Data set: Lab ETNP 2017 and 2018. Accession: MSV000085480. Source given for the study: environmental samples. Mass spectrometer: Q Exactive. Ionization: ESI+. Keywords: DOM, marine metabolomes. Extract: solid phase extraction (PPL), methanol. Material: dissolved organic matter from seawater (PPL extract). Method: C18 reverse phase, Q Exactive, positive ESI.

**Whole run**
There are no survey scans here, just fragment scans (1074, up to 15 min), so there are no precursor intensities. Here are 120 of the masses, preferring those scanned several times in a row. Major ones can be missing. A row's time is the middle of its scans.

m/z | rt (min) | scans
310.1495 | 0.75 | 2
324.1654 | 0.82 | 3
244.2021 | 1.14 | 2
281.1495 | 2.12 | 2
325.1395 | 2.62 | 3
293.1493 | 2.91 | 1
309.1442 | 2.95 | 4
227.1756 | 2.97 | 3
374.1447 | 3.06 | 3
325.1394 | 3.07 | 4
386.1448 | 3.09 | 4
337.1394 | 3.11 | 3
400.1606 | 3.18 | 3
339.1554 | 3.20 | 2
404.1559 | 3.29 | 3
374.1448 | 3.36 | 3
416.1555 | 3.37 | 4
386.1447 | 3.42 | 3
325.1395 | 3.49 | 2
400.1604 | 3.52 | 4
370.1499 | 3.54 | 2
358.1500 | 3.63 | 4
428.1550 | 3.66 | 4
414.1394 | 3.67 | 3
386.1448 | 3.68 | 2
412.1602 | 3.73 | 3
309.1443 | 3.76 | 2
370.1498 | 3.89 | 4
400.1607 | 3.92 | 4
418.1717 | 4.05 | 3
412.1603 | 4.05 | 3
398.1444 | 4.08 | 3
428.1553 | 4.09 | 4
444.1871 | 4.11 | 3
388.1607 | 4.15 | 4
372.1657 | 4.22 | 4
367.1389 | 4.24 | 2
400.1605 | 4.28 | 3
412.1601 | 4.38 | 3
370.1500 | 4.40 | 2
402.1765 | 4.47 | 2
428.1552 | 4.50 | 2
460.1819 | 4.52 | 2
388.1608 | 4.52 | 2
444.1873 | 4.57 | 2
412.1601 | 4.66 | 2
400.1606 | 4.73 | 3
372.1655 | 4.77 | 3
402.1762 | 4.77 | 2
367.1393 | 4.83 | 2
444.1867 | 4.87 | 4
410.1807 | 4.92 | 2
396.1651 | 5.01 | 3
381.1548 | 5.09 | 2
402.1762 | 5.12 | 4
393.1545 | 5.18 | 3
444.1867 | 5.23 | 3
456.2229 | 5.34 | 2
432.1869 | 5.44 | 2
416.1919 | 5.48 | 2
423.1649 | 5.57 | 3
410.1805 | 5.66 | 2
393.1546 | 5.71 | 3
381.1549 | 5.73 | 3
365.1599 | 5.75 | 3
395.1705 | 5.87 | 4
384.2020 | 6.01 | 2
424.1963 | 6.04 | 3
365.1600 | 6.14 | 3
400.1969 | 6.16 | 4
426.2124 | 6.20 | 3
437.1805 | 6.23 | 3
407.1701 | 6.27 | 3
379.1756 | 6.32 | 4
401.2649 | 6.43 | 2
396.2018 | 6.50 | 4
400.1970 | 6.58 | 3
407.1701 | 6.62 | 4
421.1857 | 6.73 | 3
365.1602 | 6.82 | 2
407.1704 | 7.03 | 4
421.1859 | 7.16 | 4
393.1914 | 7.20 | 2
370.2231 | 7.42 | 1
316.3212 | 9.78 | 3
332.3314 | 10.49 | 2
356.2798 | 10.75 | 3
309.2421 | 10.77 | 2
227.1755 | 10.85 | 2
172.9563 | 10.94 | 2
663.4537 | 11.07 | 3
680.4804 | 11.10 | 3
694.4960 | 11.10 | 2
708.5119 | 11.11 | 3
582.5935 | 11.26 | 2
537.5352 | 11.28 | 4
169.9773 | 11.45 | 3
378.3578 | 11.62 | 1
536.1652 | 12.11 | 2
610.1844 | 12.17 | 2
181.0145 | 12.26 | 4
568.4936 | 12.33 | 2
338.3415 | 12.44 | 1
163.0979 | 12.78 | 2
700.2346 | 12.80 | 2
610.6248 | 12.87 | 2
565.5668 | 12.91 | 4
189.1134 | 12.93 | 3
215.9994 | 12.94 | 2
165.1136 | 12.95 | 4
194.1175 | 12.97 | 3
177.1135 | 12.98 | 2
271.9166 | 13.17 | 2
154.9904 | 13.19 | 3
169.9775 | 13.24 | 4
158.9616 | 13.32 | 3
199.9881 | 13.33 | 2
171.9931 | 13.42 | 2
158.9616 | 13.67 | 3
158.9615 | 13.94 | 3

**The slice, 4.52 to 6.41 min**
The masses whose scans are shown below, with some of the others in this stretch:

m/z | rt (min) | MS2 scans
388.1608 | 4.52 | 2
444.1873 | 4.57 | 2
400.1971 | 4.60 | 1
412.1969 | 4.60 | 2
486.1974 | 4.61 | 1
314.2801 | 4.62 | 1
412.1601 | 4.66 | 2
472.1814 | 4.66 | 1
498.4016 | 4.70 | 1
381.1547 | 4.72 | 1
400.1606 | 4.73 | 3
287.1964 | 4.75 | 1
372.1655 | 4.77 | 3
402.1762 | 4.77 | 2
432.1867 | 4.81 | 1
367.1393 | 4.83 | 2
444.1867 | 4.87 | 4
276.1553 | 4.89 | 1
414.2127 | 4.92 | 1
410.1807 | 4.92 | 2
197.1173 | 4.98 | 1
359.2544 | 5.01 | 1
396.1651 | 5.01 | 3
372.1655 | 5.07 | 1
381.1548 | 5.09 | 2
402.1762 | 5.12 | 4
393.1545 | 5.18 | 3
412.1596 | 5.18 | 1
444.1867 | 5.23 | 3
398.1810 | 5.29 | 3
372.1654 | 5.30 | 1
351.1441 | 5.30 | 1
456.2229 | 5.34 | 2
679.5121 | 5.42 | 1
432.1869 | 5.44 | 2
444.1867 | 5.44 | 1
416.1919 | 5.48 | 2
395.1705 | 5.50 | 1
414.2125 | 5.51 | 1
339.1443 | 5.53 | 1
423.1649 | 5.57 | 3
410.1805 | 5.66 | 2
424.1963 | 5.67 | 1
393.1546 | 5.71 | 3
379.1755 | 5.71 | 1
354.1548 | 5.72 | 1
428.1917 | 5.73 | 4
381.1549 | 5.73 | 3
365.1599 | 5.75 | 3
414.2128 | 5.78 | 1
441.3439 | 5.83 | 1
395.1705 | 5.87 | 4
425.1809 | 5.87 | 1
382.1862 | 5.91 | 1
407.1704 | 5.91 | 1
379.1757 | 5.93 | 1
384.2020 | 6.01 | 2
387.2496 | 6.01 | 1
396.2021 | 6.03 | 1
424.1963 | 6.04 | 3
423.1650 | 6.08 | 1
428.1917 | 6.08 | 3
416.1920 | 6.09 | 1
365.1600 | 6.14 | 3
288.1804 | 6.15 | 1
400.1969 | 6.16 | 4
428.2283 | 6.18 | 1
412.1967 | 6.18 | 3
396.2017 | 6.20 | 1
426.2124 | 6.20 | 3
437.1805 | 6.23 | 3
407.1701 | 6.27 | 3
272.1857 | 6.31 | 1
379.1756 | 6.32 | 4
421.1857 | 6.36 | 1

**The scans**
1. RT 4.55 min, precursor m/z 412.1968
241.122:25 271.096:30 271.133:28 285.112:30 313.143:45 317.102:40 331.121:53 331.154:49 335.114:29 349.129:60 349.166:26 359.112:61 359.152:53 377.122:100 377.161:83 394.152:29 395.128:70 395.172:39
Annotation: Ion C20H30NO8+, likely [M+NH4]+ of C20H26O8; structure open. (p = 0.96).
Peak assignments:
  271.133 = C17H19O3+
  285.112 = C17H17O4+
  313.143 = C19H21O4+
  317.102 = C17H17O6+
  331.154 = C19H23O5+
  335.114 = C17H19O7+
  349.129 = C18H21O7+
  349.166 = C19H25O6+ (loss of CH5NO2)
  377.161 = C20H25O7+ (loss of H2O + NH3)

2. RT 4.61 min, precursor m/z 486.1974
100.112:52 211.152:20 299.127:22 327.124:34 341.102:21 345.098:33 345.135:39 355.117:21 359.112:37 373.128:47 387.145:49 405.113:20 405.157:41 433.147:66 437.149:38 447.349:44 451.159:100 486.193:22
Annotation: Ion formula C22H32NO11+; adduct and structure open. A better scan would help confirm this. (p = 0.98).
Peak assignments:
  327.124 = C19H19O5+
  341.102 = C19H17O6+
  345.135 = C19H21O6+
  355.117 = C20H19O6+
  359.112 = C19H19O7+
  373.128 = C20H21O7+
  387.145 = C21H23O7+
  451.159 = C22H27O10+ (loss of H2O + NH3)
  486.193 = precursor

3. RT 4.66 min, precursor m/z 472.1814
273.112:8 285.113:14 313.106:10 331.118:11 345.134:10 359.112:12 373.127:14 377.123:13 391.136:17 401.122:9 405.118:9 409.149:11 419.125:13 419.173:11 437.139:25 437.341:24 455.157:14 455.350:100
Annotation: Ion C21H30NO11+, likely [M+NH4]+ of C21H26O11; structure open.

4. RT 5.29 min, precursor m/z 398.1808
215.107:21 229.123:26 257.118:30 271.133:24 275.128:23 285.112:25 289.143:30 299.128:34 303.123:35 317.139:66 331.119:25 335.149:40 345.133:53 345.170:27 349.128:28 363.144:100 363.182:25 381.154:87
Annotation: Ion formula C19H28NO8+; adduct and structure open. (p = 1.00).
Peak assignments:
  215.107 = C14H15O2+
  229.123 = C15H17O2+
  257.118 = C16H17O3+
  271.133 = C17H19O3+
  275.128 = C16H19O4+
  285.112 = C17H17O4+
  289.143 = C17H21O4+
  299.128 = C18H19O4+
  303.123 = C17H19O5+
  317.139 = C18H21O5+
  331.119 = C18H19O6+
  335.149 = C18H23O6+ (loss of CH5NO2)
  345.133 = C19H21O6+ (loss of 2 H2O + NH3)
  349.128 = C18H21O7+
  363.144 = C19H23O7+ (loss of H2O + NH3)
  381.154 = C19H25O8+ (loss of NH3)

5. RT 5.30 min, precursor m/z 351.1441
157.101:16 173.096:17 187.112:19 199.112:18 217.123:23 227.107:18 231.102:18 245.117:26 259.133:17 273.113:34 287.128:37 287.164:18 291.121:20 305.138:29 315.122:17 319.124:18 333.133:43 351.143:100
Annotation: Ion formula C18H23O7+; adduct and structure open. (p = 1.00).
Peak assignments:
  157.101 = C12H13+
  173.096 = C12H13O+
  187.112 = C13H15O+
  199.112 = C14H15O+
  217.123 = C14H17O2+
  227.107 = C15H15O2+
  231.102 = C14H15O3+
  245.117 = C15H17O3+
  259.133 = C16H19O3+ (loss of C2H4O4)
  273.113 = C16H17O4+ (loss of C2H6O3)
  287.128 = C17H19O4+ (loss of CH2O2 + H2O)
  305.138 = C17H21O5+ (loss of CH2O2)
  315.122 = C18H19O5+ (loss of 2 H2O)
  333.133 = C18H21O6+ (loss of H2O)
  351.143 = precursor

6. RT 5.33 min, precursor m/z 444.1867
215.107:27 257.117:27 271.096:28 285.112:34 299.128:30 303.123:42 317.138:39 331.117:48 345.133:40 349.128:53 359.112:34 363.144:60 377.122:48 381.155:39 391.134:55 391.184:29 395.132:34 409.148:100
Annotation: Ion formula C20H30NO10+; adduct and structure open. (p = 1.00).
Peak assignments:
  215.107 = C14H15O2+
  285.112 = C17H17O4+
  299.128 = C18H19O4+
  303.123 = C17H19O5+
  317.138 = C18H21O5+
  331.117 = C18H19O6+
  345.133 = C19H21O6+
  349.128 = C18H21O7+
  359.112 = C19H19O7+
  363.144 = C19H23O7+
  377.122 = C19H21O8+
  381.155 = C19H25O8+ (loss of CH5NO2)
  391.184 = C17H29NO9+•
  409.148 = C20H25O9+ (loss of H2O + NH3)

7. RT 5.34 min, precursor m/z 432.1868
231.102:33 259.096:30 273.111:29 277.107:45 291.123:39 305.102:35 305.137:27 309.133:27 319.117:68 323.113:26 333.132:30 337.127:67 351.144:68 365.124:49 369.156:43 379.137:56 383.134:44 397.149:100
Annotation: Ion formula C19H30NO10+; adduct and structure open. (p = 0.95).
Peak assignments:
  231.102 = C14H15O3+
  273.111 = C16H17O4+
  291.123 = C16H19O5+
  305.102 = C16H17O6+
  305.137 = C17H21O5+
  309.133 = C16H21O6+
  319.117 = C17H19O6+
  323.113 = C16H19O7+
  337.127 = C17H21O7+
  351.144 = C18H23O7+
  365.124 = C18H21O8+
  369.156 = C18H25O8+ (loss of CH5NO2)
  383.134 = C18H23O9+
  397.149 = C19H25O9+ (loss of H2O + NH3)

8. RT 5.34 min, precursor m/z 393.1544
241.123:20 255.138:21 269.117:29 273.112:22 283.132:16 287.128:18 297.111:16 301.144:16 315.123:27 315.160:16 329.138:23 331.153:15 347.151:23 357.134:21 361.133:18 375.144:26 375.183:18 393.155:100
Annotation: Ion formula C20H25O8+; adduct and structure open. (p = 1.00).
Peak assignments:
  241.123 = C16H17O2+
  255.138 = C17H19O2+
  269.117 = C17H17O3+
  273.112 = C16H17O4+
  283.132 = C18H19O3+
  287.128 = C17H19O4+
  297.111 = C18H17O4+
  301.144 = C18H21O4+ (loss of C2H4O4)
  315.123 = C18H19O5+ (loss of C2H6O3)
  315.160 = C19H23O4+ (loss of CH2O4)
  329.138 = C19H21O5+ (loss of CH2O2 + H2O)
  331.153 = C19H23O5+ (loss of CH2O3)
  347.151 = C19H23O6+ (loss of CH2O2)
  357.134 = C20H21O6+ (loss of 2 H2O)
  375.144 = C20H23O7+ (loss of H2O)
  393.155 = precursor

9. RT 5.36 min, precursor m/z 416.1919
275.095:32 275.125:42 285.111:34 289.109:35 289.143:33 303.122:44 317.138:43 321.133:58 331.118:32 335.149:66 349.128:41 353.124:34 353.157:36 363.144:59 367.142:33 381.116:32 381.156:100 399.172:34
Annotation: Ion C19H30NO9+, likely [M+NH4]+ of C19H26O9; structure open. (p = 0.96).
Peak assignments:
  285.111 = C17H17O4+
  289.143 = C17H21O4+
  303.122 = C17H19O5+
  317.138 = C18H21O5+
  321.133 = C17H21O6+
  331.118 = C18H19O6+
  335.149 = C18H23O6+
  349.128 = C18H21O7+
  353.124 = C17H21O8+
  363.144 = C19H23O7+ (loss of 2 H2O + NH3)
  381.156 = C19H25O8+ (loss of H2O + NH3)

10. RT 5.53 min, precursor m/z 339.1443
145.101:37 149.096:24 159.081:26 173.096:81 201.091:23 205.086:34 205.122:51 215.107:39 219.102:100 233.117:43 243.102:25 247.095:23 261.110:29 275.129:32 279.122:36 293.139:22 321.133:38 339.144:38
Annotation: Ion formula C17H23O7+; adduct and structure open. (p = 1.00).
Peak assignments:
  145.101 = C11H13+
  149.096 = C10H13O+
  159.081 = C11H11O+
  173.096 = C12H13O+
  201.091 = C13H13O2+
  205.086 = C12H13O3+
  205.122 = C13H17O2+
  215.107 = C14H15O2+
  219.102 = C13H15O3+
  233.117 = C14H17O3+
  243.102 = C15H15O3+
  275.129 = C16H19O4+ (loss of CH2O2 + H2O)
  279.122 = C15H19O5+ (loss of C2H4O2)
  293.139 = C16H21O5+ (loss of CH2O2)
  321.133 = C17H21O6+ (loss of H2O)
  339.144 = precursor

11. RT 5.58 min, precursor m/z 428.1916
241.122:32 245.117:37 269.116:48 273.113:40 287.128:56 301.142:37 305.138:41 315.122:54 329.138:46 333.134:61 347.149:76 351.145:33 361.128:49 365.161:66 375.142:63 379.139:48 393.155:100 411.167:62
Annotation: Ion C20H30NO9+, likely [M+NH4]+ of C20H26O9; structure open. (p = 0.95).
Peak assignments:
  245.117 = C15H17O3+
  269.116 = C17H17O3+
  287.128 = C17H19O4+
  301.142 = C18H21O4+
  305.138 = C17H21O5+
  315.122 = C18H19O5+
  329.138 = C19H21O5+
  333.134 = C18H21O6+
  347.149 = C19H23O6+
  351.145 = C18H23O7+ (loss of C2H7NO2)
  361.128 = C19H21O7+
  365.161 = C19H25O7+ (loss of CH5NO2)
  375.142 = C20H23O7+ (loss of 2 H2O + NH3)
  379.139 = C19H23O8+
  393.155 = C20H25O8+ (loss of H2O + NH3)

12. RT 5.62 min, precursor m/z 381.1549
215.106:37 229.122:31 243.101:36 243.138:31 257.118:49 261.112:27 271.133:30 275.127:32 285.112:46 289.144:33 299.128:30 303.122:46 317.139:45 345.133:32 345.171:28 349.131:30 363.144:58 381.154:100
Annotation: Ion formula C19H25O8+; adduct and structure open. (p = 1.00).
Peak assignments:
  215.106 = C14H15O2+
  229.122 = C15H17O2+
  243.101 = C15H15O3+
  243.138 = C16H19O2+
  257.118 = C16H17O3+
  261.112 = C15H17O4+
  271.133 = C17H19O3+
  275.127 = C16H19O4+
  285.112 = C17H17O4+
  289.144 = C17H21O4+ (loss of C2H4O4)
  299.128 = C18H19O4+
  303.122 = C17H19O5+ (loss of C2H6O3)
  317.139 = C18H21O5+ (loss of CH2O2 + H2O)
  345.133 = C19H21O6+ (loss of 2 H2O)
  363.144 = C19H23O7+ (loss of H2O)
  381.154 = precursor

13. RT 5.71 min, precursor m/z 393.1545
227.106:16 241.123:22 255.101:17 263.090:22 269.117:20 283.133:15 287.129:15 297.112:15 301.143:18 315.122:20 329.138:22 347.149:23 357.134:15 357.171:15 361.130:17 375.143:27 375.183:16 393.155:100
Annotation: Tentative composition C20H25O8+. (p = 0.84).
Peak assignments:
  227.106 = C15H15O2+
  241.123 = C16H17O2+
  255.101 = C16H15O3+
  269.117 = C17H17O3+
  283.133 = C18H19O3+
  287.129 = C17H19O4+
  297.112 = C18H17O4+
  301.143 = C18H21O4+ (loss of C2H4O4)
  315.122 = C18H19O5+ (loss of C2H6O3)
  329.138 = C19H21O5+ (loss of CH2O2 + H2O)
  347.149 = C19H23O6+ (loss of CH2O2)
  357.134 = C20H21O6+ (loss of 2 H2O)
  375.143 = C20H23O7+ (loss of H2O)
  393.155 = precursor

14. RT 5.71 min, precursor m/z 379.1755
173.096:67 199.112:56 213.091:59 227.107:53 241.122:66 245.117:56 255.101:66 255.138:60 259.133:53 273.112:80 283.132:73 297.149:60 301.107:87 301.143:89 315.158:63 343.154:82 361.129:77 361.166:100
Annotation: Ion formula C20H27O7+; adduct and structure open. (p = 1.00).
Peak assignments:
  173.096 = C12H13O+
  199.112 = C14H15O+
  213.091 = C14H13O2+
  227.107 = C15H15O2+
  241.122 = C16H17O2+
  245.117 = C15H17O3+
  255.138 = C17H19O2+
  259.133 = C16H19O3+
  273.112 = C16H17O4+
  283.132 = C18H19O3+
  297.149 = C19H21O3+
  301.107 = C17H17O5+
  301.143 = C18H21O4+ (loss of C2H6O3)
  315.158 = C19H23O4+ (loss of CH2O2 + H2O)
  343.154 = C20H23O5+ (loss of 2 H2O)
  361.166 = C20H25O6+ (loss of H2O)

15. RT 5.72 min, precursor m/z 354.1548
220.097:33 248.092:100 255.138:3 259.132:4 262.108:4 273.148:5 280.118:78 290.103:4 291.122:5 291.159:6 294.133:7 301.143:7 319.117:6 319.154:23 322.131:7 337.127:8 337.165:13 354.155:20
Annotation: Ion formula C17H24NO7+; adduct and structure open. (p = 0.95).
Peak assignments:
  220.097 = C12H14NO3+
  248.092 = C13H14NO4+
  280.118 = C14H18NO5+ (loss of C3H6O2)
  291.122 = C16H19O5+ (loss of CH5NO2)
  294.133 = C15H20NO5+ (loss of C2H4O2)
  319.117 = C17H19O6+ (loss of H2O + NH3)
  337.127 = C17H21O7+ (loss of NH3)
  354.155 = precursor

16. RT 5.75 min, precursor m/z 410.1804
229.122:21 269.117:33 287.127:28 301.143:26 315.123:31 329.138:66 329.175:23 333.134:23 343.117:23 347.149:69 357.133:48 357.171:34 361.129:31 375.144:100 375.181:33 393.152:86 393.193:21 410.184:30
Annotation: Ion C20H28NO8+, likely [M+NH4]+ of C20H24O8; structure open. (p = 0.96).
Peak assignments:
  229.122 = C15H17O2+
  269.117 = C17H17O3+
  287.127 = C17H19O4+
  301.143 = C18H21O4+
  315.123 = C18H19O5+
  329.138 = C19H21O5+
  333.134 = C18H21O6+ (loss of C2H7NO2)
  343.117 = C19H19O6+
  347.149 = C19H23O6+ (loss of CH5NO2)
  357.133 = C20H21O6+ (loss of 2 H2O + NH3)
  361.129 = C19H21O7+
  375.144 = C20H23O7+ (loss of H2O + NH3)
  410.184 = precursor

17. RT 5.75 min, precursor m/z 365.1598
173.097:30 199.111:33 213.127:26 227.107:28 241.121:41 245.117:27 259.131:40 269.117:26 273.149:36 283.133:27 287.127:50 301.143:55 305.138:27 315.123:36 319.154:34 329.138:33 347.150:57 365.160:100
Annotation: Ion formula C19H25O7+; adduct and structure open. (p = 1.00).
Peak assignments:
  173.097 = C12H13O+
  199.111 = C14H15O+
  213.127 = C15H17O+
  227.107 = C15H15O2+
  241.121 = C16H17O2+
  245.117 = C15H17O3+
  269.117 = C17H17O3+
  273.149 = C17H21O3+ (loss of C2H4O4)
  283.133 = C18H19O3+
  287.127 = C17H19O4+ (loss of C2H6O3)
  301.143 = C18H21O4+ (loss of CH2O2 + H2O)
  305.138 = C17H21O5+ (loss of C2H4O2)
  315.123 = C18H19O5+
  319.154 = C18H23O5+ (loss of CH2O2)
  329.138 = C19H21O5+ (loss of 2 H2O)
  347.150 = C19H23O6+ (loss of H2O)
  365.160 = precursor

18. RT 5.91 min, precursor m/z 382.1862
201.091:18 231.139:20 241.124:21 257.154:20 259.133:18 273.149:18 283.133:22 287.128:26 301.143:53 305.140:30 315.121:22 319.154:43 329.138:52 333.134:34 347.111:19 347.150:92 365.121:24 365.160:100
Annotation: Ion C19H28NO7+, likely [M+NH4]+ of C19H24O7; structure open. (p = 0.94).
Peak assignments:
  201.091 = C13H13O2+
  231.139 = C15H19O2+
  241.124 = C16H17O2+
  257.154 = C17H21O2+
  259.133 = C16H19O3+
  273.149 = C17H21O3+
  283.133 = C18H19O3+
  287.128 = C17H19O4+
  301.143 = C18H21O4+
  319.154 = C18H23O5+ (loss of CH5NO2)
  329.138 = C19H21O5+ (loss of 2 H2O + NH3)
  333.134 = C18H21O6+
  347.150 = C19H23O6+ (loss of H2O + NH3)
  365.160 = C19H25O7+ (loss of NH3)

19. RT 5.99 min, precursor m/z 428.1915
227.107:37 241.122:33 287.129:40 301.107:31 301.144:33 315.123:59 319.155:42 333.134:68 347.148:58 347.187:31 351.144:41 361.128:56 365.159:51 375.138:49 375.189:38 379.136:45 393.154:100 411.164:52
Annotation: Ion formula C20H30NO9+; adduct and structure open. (p = 1.00).
Peak assignments:
  227.107 = C15H15O2+
  287.129 = C17H19O4+
  301.107 = C17H17O5+
  301.144 = C18H21O4+
  315.123 = C18H19O5+
  319.155 = C18H23O5+
  333.134 = C18H21O6+
  347.148 = C19H23O6+
  351.144 = C18H23O7+ (loss of C2H7NO2)
  361.128 = C19H21O7+
  365.159 = C19H25O7+ (loss of CH5NO2)
  375.189 = C17H29NO8+•
  393.154 = C20H25O8+ (loss of H2O + NH3)
  411.164 = C20H27O9+ (loss of NH3)

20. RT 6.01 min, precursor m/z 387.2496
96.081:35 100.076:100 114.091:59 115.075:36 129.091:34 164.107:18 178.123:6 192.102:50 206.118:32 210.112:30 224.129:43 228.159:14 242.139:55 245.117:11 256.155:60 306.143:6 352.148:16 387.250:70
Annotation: Ion C19H35N2O6+, likely [M+H]+ of C19H34N2O6; structure open. (p = 0.97).
Peak assignments:
  96.081 = C6H10N+
  100.076 = C5H10NO+
  114.091 = C6H12NO+
  115.075 = C6H11O2+
  129.091 = C7H13O2+
  164.107 = C10H14NO+
  178.123 = C11H16NO+
  192.102 = C11H14NO2+
  206.118 = C12H16NO2+
  210.112 = C11H16NO3+
  224.129 = C12H18NO3+
  228.159 = C12H22NO3+
  242.139 = C12H20NO4+
  256.155 = C13H22NO4+
  387.250 = precursor

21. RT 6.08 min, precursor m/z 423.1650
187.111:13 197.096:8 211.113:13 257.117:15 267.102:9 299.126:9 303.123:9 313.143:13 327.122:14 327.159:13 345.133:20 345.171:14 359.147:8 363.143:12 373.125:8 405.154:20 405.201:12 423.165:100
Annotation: Ion C21H27O9+, likely [M+H]+ of C21H26O9; structure open. (p = 0.83).
Peak assignments:
  187.111 = C13H15O+
  197.096 = C14H13O+
  211.113 = C15H15O+
  257.117 = C16H17O3+
  299.126 = C18H19O4+
  303.123 = C17H19O5+
  313.143 = C19H21O4+
  327.122 = C19H19O5+
  327.159 = C20H23O4+ (loss of CH4O5)
  345.133 = C19H21O6+ (loss of C2H6O3)
  345.171 = C20H25O5+ (loss of CH2O4)
  363.143 = C19H23O7+ (loss of C2H4O2)
  405.154 = C21H25O8+ (loss of H2O)
  423.165 = precursor
Possible structures for C21H26O9 [M+H]+ (probability):
  COC1C(=O)OC2OC34C(=O)OC5CC(C(C)(C)C)C21C53CC1OC(=O)C(C)C14O (8%)
  COC(=O)CC1OC(=O)C=C2C1C(O)C1OC(=O)C3(C)C1C2(C)C(O)C1(C)OC13C (4%)
  CC1C(=O)CC2C(O)C34C5CC(C(C)(C)C)C36C(OC(=O)C6O)OC4(C(=O)O5)C12O (3%)
  not listed (85%)

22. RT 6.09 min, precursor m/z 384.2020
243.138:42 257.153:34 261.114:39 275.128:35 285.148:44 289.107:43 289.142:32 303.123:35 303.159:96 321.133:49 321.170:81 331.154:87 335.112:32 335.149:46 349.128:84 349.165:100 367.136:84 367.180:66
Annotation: Ion C19H30NO7+, likely [M+NH4]+ of C19H26O7; structure open. (p = 0.96).
Peak assignments:
  243.138 = C16H19O2+
  257.153 = C17H21O2+
  275.128 = C16H19O4+
  285.148 = C18H21O3+
  289.107 = C16H17O5+
  289.142 = C17H21O4+
  303.123 = C17H19O5+
  303.159 = C18H23O4+
  321.133 = C17H21O6+
  321.170 = C18H25O5+ (loss of CH5NO2)
  331.154 = C19H23O5+ (loss of 2 H2O + NH3)
  335.149 = C18H23O6+
  349.165 = C19H25O6+ (loss of H2O + NH3)

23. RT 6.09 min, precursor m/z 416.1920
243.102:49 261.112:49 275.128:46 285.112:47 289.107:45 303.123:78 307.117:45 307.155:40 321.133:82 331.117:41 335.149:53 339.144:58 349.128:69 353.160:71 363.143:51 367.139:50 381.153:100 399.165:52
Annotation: Ion C19H30NO9+, likely [M+NH4]+ of C19H26O9; structure open. (p = 0.96).
Peak assignments:
  275.128 = C16H19O4+
  285.112 = C17H17O4+
  289.107 = C16H17O5+
  303.123 = C17H19O5+
  307.117 = C16H19O6+
  307.155 = C17H23O5+
  321.133 = C17H21O6+
  331.117 = C18H19O6+
  335.149 = C18H23O6+
  339.144 = C17H23O7+ (loss of C2H7NO2)
  349.128 = C18H21O7+
  353.160 = C18H25O7+ (loss of CH5NO2)
  363.143 = C19H23O7+ (loss of 2 H2O + NH3)
  367.139 = C18H23O8+
  381.153 = C19H25O8+ (loss of H2O + NH3)
  399.165 = C19H27O9+ (loss of NH3)

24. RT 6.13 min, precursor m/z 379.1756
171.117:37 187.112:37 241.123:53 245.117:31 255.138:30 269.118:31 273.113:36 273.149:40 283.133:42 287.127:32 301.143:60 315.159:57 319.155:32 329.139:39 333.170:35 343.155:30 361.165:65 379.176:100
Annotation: Ion formula C20H27O7+; adduct and structure open. (p = 1.00).
Peak assignments:
  171.117 = C13H15+
  187.112 = C13H15O+
  241.123 = C16H17O2+
  245.117 = C15H17O3+
  255.138 = C17H19O2+
  269.118 = C17H17O3+
  273.113 = C16H17O4+
  273.149 = C17H21O3+
  283.133 = C18H19O3+
  287.127 = C17H19O4+ (loss of C3H8O3)
  301.143 = C18H21O4+ (loss of C2H6O3)
  315.159 = C19H23O4+ (loss of CH2O2 + H2O)
  319.155 = C18H23O5+ (loss of C2H4O2)
  329.139 = C19H21O5+
  333.170 = C19H25O5+ (loss of CH2O2)
  343.155 = C20H23O5+ (loss of 2 H2O)
  361.165 = C20H25O6+ (loss of H2O)
  379.176 = precursor

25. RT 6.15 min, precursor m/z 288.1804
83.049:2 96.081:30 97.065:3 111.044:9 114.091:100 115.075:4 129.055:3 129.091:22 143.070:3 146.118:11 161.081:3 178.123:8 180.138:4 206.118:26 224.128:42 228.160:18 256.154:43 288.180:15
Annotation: Ion C14H26NO5+, likely [M+H]+ of C14H25NO5; structure open. (p = 1.00). Class: Fatty Acyls.
Peak assignments:
  96.081 = C6H10N+
  111.044 = C6H7O2+
  114.091 = C6H12NO+
  115.075 = C6H11O2+
  129.091 = C7H13O2+
  146.118 = C7H16NO2+
  178.123 = C11H16NO+
  180.138 = C11H18NO+
  206.118 = C12H16NO2+
  224.128 = C12H18NO3+
  228.160 = C12H22NO3+ (loss of C2H4O2)
  256.154 = C13H22NO4+ (loss of CH4O)
  288.180 = precursor
Possible structures for C14H25NO5 [M+H]+ (probability):
  COC(=O)CCCCCNC(=O)CCCCCC(=O)O (in silico) (10%)
  COC(=O)CCCCCNC(=O)CCCCC(=O)OC (in silico) (5%)
  not listed (85%)

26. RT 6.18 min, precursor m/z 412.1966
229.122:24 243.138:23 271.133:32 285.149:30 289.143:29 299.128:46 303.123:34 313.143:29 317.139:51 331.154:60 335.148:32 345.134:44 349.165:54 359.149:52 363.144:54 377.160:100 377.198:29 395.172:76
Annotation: Ion C20H30NO8+, likely [M+NH4]+ of C20H26O8; structure open. (p = 0.96).
Peak assignments:
  229.122 = C15H17O2+
  243.138 = C16H19O2+
  271.133 = C17H19O3+
  285.149 = C18H21O3+
  289.143 = C17H21O4+
  299.128 = C18H19O4+
  303.123 = C17H19O5+
  313.143 = C19H21O4+
  317.139 = C18H21O5+
  331.154 = C19H23O5+
  335.148 = C18H23O6+ (loss of C2H7NO2)
  345.134 = C19H21O6+
  349.165 = C19H25O6+ (loss of CH5NO2)
  359.149 = C20H23O6+ (loss of 2 H2O + NH3)
  363.144 = C19H23O7+
  377.160 = C20H25O7+ (loss of H2O + NH3)
  395.172 = C20H27O8+ (loss of NH3)

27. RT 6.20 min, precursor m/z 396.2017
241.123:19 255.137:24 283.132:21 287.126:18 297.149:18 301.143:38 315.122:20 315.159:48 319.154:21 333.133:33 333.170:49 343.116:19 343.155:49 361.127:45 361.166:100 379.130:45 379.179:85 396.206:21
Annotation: Ion C20H30NO7+, likely [M+NH4]+ of C20H26O7; structure open. (p = 0.96).
Peak assignments:
  255.137 = C17H19O2+
  283.132 = C18H19O3+
  297.149 = C19H21O3+
  301.143 = C18H21O4+
  315.122 = C18H19O5+
  315.159 = C19H23O4+
  319.154 = C18H23O5+ (loss of C2H7NO2)
  333.133 = C18H21O6+
  333.170 = C19H25O5+ (loss of CH5NO2)
  343.155 = C20H23O5+ (loss of 2 H2O + NH3)
  361.166 = C20H25O6+ (loss of H2O + NH3)
  396.206 = precursor

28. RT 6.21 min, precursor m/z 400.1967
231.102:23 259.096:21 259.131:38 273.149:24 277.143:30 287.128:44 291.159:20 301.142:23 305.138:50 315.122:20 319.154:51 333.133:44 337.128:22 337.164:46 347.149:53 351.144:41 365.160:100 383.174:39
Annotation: Ion C19H30NO8+, likely [M+NH4]+ of C19H26O8; structure open. (p = 0.98).
Peak assignments:
  273.149 = C17H21O3+
  277.143 = C16H21O4+
  287.128 = C17H19O4+
  291.159 = C17H23O4+
  301.142 = C18H21O4+
  305.138 = C17H21O5+
  315.122 = C18H19O5+
  319.154 = C18H23O5+
  333.133 = C18H21O6+
  337.128 = C17H21O7+
  337.164 = C18H25O6+ (loss of CH5NO2)
  347.149 = C19H23O6+ (loss of 2 H2O + NH3)
  351.144 = C18H23O7+
  365.160 = C19H25O7+ (loss of H2O + NH3)

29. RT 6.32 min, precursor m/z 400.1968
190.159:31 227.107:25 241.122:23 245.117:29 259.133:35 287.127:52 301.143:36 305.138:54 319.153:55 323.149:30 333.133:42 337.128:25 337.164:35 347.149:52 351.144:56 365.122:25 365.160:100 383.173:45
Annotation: Ion formula C19H30NO8+; adduct and structure open. (p = 1.00).
Peak assignments:
  190.159 = C13H20N+
  241.122 = C16H17O2+
  259.133 = C16H19O3+
  287.127 = C17H19O4+
  301.143 = C18H21O4+
  305.138 = C17H21O5+
  319.153 = C18H23O5+
  323.149 = C17H23O6+ (loss of C2H7NO2)
  333.133 = C18H21O6+
  337.128 = C17H21O7+
  337.164 = C18H25O6+ (loss of CH5NO2)
  347.149 = C19H23O6+ (loss of 2 H2O + NH3)
  351.144 = C18H23O7+
  365.160 = C19H25O7+ (loss of H2O + NH3)

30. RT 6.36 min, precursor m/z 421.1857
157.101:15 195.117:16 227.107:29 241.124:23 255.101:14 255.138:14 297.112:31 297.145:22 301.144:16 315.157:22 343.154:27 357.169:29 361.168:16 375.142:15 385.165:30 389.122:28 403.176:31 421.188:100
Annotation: Ion formula C22H29O8+; adduct and structure open. (p = 0.97).
Peak assignments:
  157.101 = C12H13+
  195.117 = C15H15+
  227.107 = C15H15O2+
  255.101 = C16H15O3+
  255.138 = C17H19O2+
  301.144 = C18H21O4+
  343.154 = C20H23O5+ (loss of C2H6O3)
  357.169 = C21H25O5+ (loss of CH2O2 + H2O)
  385.165 = C22H25O6+ (loss of 2 H2O)
  403.176 = C22H27O7+ (loss of H2O)
  421.188 = precursor

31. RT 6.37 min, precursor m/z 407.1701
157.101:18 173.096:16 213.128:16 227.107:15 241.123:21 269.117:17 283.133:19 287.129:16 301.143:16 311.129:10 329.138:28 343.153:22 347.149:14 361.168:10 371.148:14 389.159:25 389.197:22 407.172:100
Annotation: Ion C21H27O8+, likely [M+H]+ of C21H26O8; structure open. (p = 0.83).
Peak assignments:
  157.101 = C12H13+
  173.096 = C12H13O+
  213.128 = C15H17O+
  227.107 = C15H15O2+
  241.123 = C16H17O2+
  269.117 = C17H17O3+
  283.133 = C18H19O3+
  287.129 = C17H19O4+
  301.143 = C18H21O4+
  311.129 = C19H19O4+
  329.138 = C19H21O5+ (loss of C2H6O3)
  343.153 = C20H23O5+ (loss of CH2O2 + H2O)
  347.149 = C19H23O6+ (loss of C2H4O2)
  371.148 = C21H23O6+ (loss of 2 H2O)
  389.159 = C21H25O7+ (loss of H2O)
  407.172 = precursor

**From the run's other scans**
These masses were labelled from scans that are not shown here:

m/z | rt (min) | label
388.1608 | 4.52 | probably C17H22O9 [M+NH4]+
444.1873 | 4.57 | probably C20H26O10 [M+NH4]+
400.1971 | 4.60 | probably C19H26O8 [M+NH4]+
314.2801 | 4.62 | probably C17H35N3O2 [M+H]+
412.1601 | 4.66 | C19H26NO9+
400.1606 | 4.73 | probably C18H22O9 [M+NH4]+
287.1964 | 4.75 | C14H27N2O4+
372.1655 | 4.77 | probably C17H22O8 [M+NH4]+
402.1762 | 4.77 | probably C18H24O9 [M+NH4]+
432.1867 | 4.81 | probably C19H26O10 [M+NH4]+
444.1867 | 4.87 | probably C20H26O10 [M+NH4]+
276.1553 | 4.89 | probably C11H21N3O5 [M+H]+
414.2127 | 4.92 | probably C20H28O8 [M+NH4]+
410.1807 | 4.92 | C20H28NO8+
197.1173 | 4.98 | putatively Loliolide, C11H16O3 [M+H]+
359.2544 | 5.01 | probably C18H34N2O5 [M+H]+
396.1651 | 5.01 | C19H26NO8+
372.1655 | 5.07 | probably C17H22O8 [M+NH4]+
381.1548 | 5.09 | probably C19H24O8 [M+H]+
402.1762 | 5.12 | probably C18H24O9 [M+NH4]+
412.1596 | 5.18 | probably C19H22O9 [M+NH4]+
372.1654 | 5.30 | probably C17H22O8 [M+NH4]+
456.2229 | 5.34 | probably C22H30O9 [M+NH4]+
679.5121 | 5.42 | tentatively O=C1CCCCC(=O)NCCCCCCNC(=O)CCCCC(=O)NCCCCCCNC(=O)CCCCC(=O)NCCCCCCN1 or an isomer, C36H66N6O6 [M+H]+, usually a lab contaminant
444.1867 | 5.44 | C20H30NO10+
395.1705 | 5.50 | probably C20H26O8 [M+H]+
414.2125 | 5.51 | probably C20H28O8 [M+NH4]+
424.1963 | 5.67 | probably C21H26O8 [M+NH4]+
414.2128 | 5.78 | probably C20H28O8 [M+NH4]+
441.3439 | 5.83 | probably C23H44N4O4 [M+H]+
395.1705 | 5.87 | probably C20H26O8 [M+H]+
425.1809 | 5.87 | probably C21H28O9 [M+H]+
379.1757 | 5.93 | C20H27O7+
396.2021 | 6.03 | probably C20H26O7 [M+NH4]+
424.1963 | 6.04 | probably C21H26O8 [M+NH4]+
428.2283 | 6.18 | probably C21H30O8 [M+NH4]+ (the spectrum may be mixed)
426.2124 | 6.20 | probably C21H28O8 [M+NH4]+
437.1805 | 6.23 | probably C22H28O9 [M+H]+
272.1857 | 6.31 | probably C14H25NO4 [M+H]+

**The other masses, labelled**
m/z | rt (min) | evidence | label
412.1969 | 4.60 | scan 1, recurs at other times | probably C20H26O8 [M+NH4]+ (perhaps background, or a peak's tail)
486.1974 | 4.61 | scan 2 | probably C22H32NO11+
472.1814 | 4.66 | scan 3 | probably C21H26O11 [M+NH4]+
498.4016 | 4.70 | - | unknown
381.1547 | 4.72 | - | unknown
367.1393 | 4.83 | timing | probably [M+H-H2O]+ of the molecule that gives 402.1762 (C18H24O9)
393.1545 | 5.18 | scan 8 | C20H25O8+
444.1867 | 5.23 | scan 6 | C20H30NO10+
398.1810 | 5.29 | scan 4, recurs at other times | C19H28NO8+ (perhaps background, or a peak's tail)
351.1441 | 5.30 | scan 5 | C18H23O7+
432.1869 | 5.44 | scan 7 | C19H30NO10+
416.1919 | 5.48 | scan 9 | probably C19H26O9 [M+NH4]+
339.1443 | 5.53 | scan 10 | C17H23O7+
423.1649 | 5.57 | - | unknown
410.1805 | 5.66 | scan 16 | probably C20H24O8 [M+NH4]+
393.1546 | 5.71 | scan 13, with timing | probably [M+H]+ of the molecule that gives 410.1805 (C20H24O8)
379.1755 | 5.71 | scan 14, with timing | probably [M+H-H2O]+ of the molecule that gives 414.2128 (C20H28O8)
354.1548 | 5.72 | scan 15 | C17H24NO7+
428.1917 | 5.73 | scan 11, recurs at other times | probably C20H26O9 [M+NH4]+ (perhaps background, or a peak's tail)
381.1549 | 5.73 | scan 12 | C19H25O8+
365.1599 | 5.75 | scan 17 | C19H25O7+
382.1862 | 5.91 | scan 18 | probably C19H24O7 [M+NH4]+
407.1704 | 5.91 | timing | probably [M+H-H2O]+ of the molecule that gives 425.1809 (C21H28O9)
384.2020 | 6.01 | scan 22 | probably C19H26O7 [M+NH4]+
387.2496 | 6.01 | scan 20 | probably C19H34N2O6 [M+H]+
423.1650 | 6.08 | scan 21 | probably C21H26O9 [M+H]+
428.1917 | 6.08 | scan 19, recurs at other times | C20H30NO9+ (perhaps background, or a peak's tail)
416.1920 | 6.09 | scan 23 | probably C19H26O9 [M+NH4]+
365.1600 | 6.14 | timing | probably [M+H-H2O]+ of the molecule that gives 400.1969 (C19H26O8)
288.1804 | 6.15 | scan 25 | probably C14H25NO5 [M+H]+
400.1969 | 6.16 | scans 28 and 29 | probably C19H26O8 [M+NH4]+
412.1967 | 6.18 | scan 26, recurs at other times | probably C20H26O8 [M+NH4]+ (perhaps background, or a peak's tail)
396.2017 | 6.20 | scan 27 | probably C20H26O7 [M+NH4]+
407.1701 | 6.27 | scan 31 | probably C21H26O8 [M+H]+
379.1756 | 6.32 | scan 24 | C20H27O7+
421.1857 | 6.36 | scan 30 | C22H29O8+

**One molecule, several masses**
- At 4.77 min, 2 masses probably come from one molecule, C18H24O9: 402.1762 [M+NH4]+ and 367.1393 [M+H-H2O]+.
- At 5.66 min, 2 masses probably come from one molecule, C20H24O8: 410.1805 [M+NH4]+ and 393.1546 [M+H]+.
- At 5.78 min, 2 masses probably come from one molecule, C20H28O8: 414.2128 [M+NH4]+ and 379.1755 [M+H-H2O]+.
- At 5.87 min, 2 masses probably come from one molecule, C21H28O9: 425.1809 [M+H]+ and 407.1704 [M+H-H2O]+.
- At 6.16 min, 2 masses probably come from one molecule, C19H26O8: 400.1969 [M+NH4]+ and 365.1600 [M+H-H2O]+.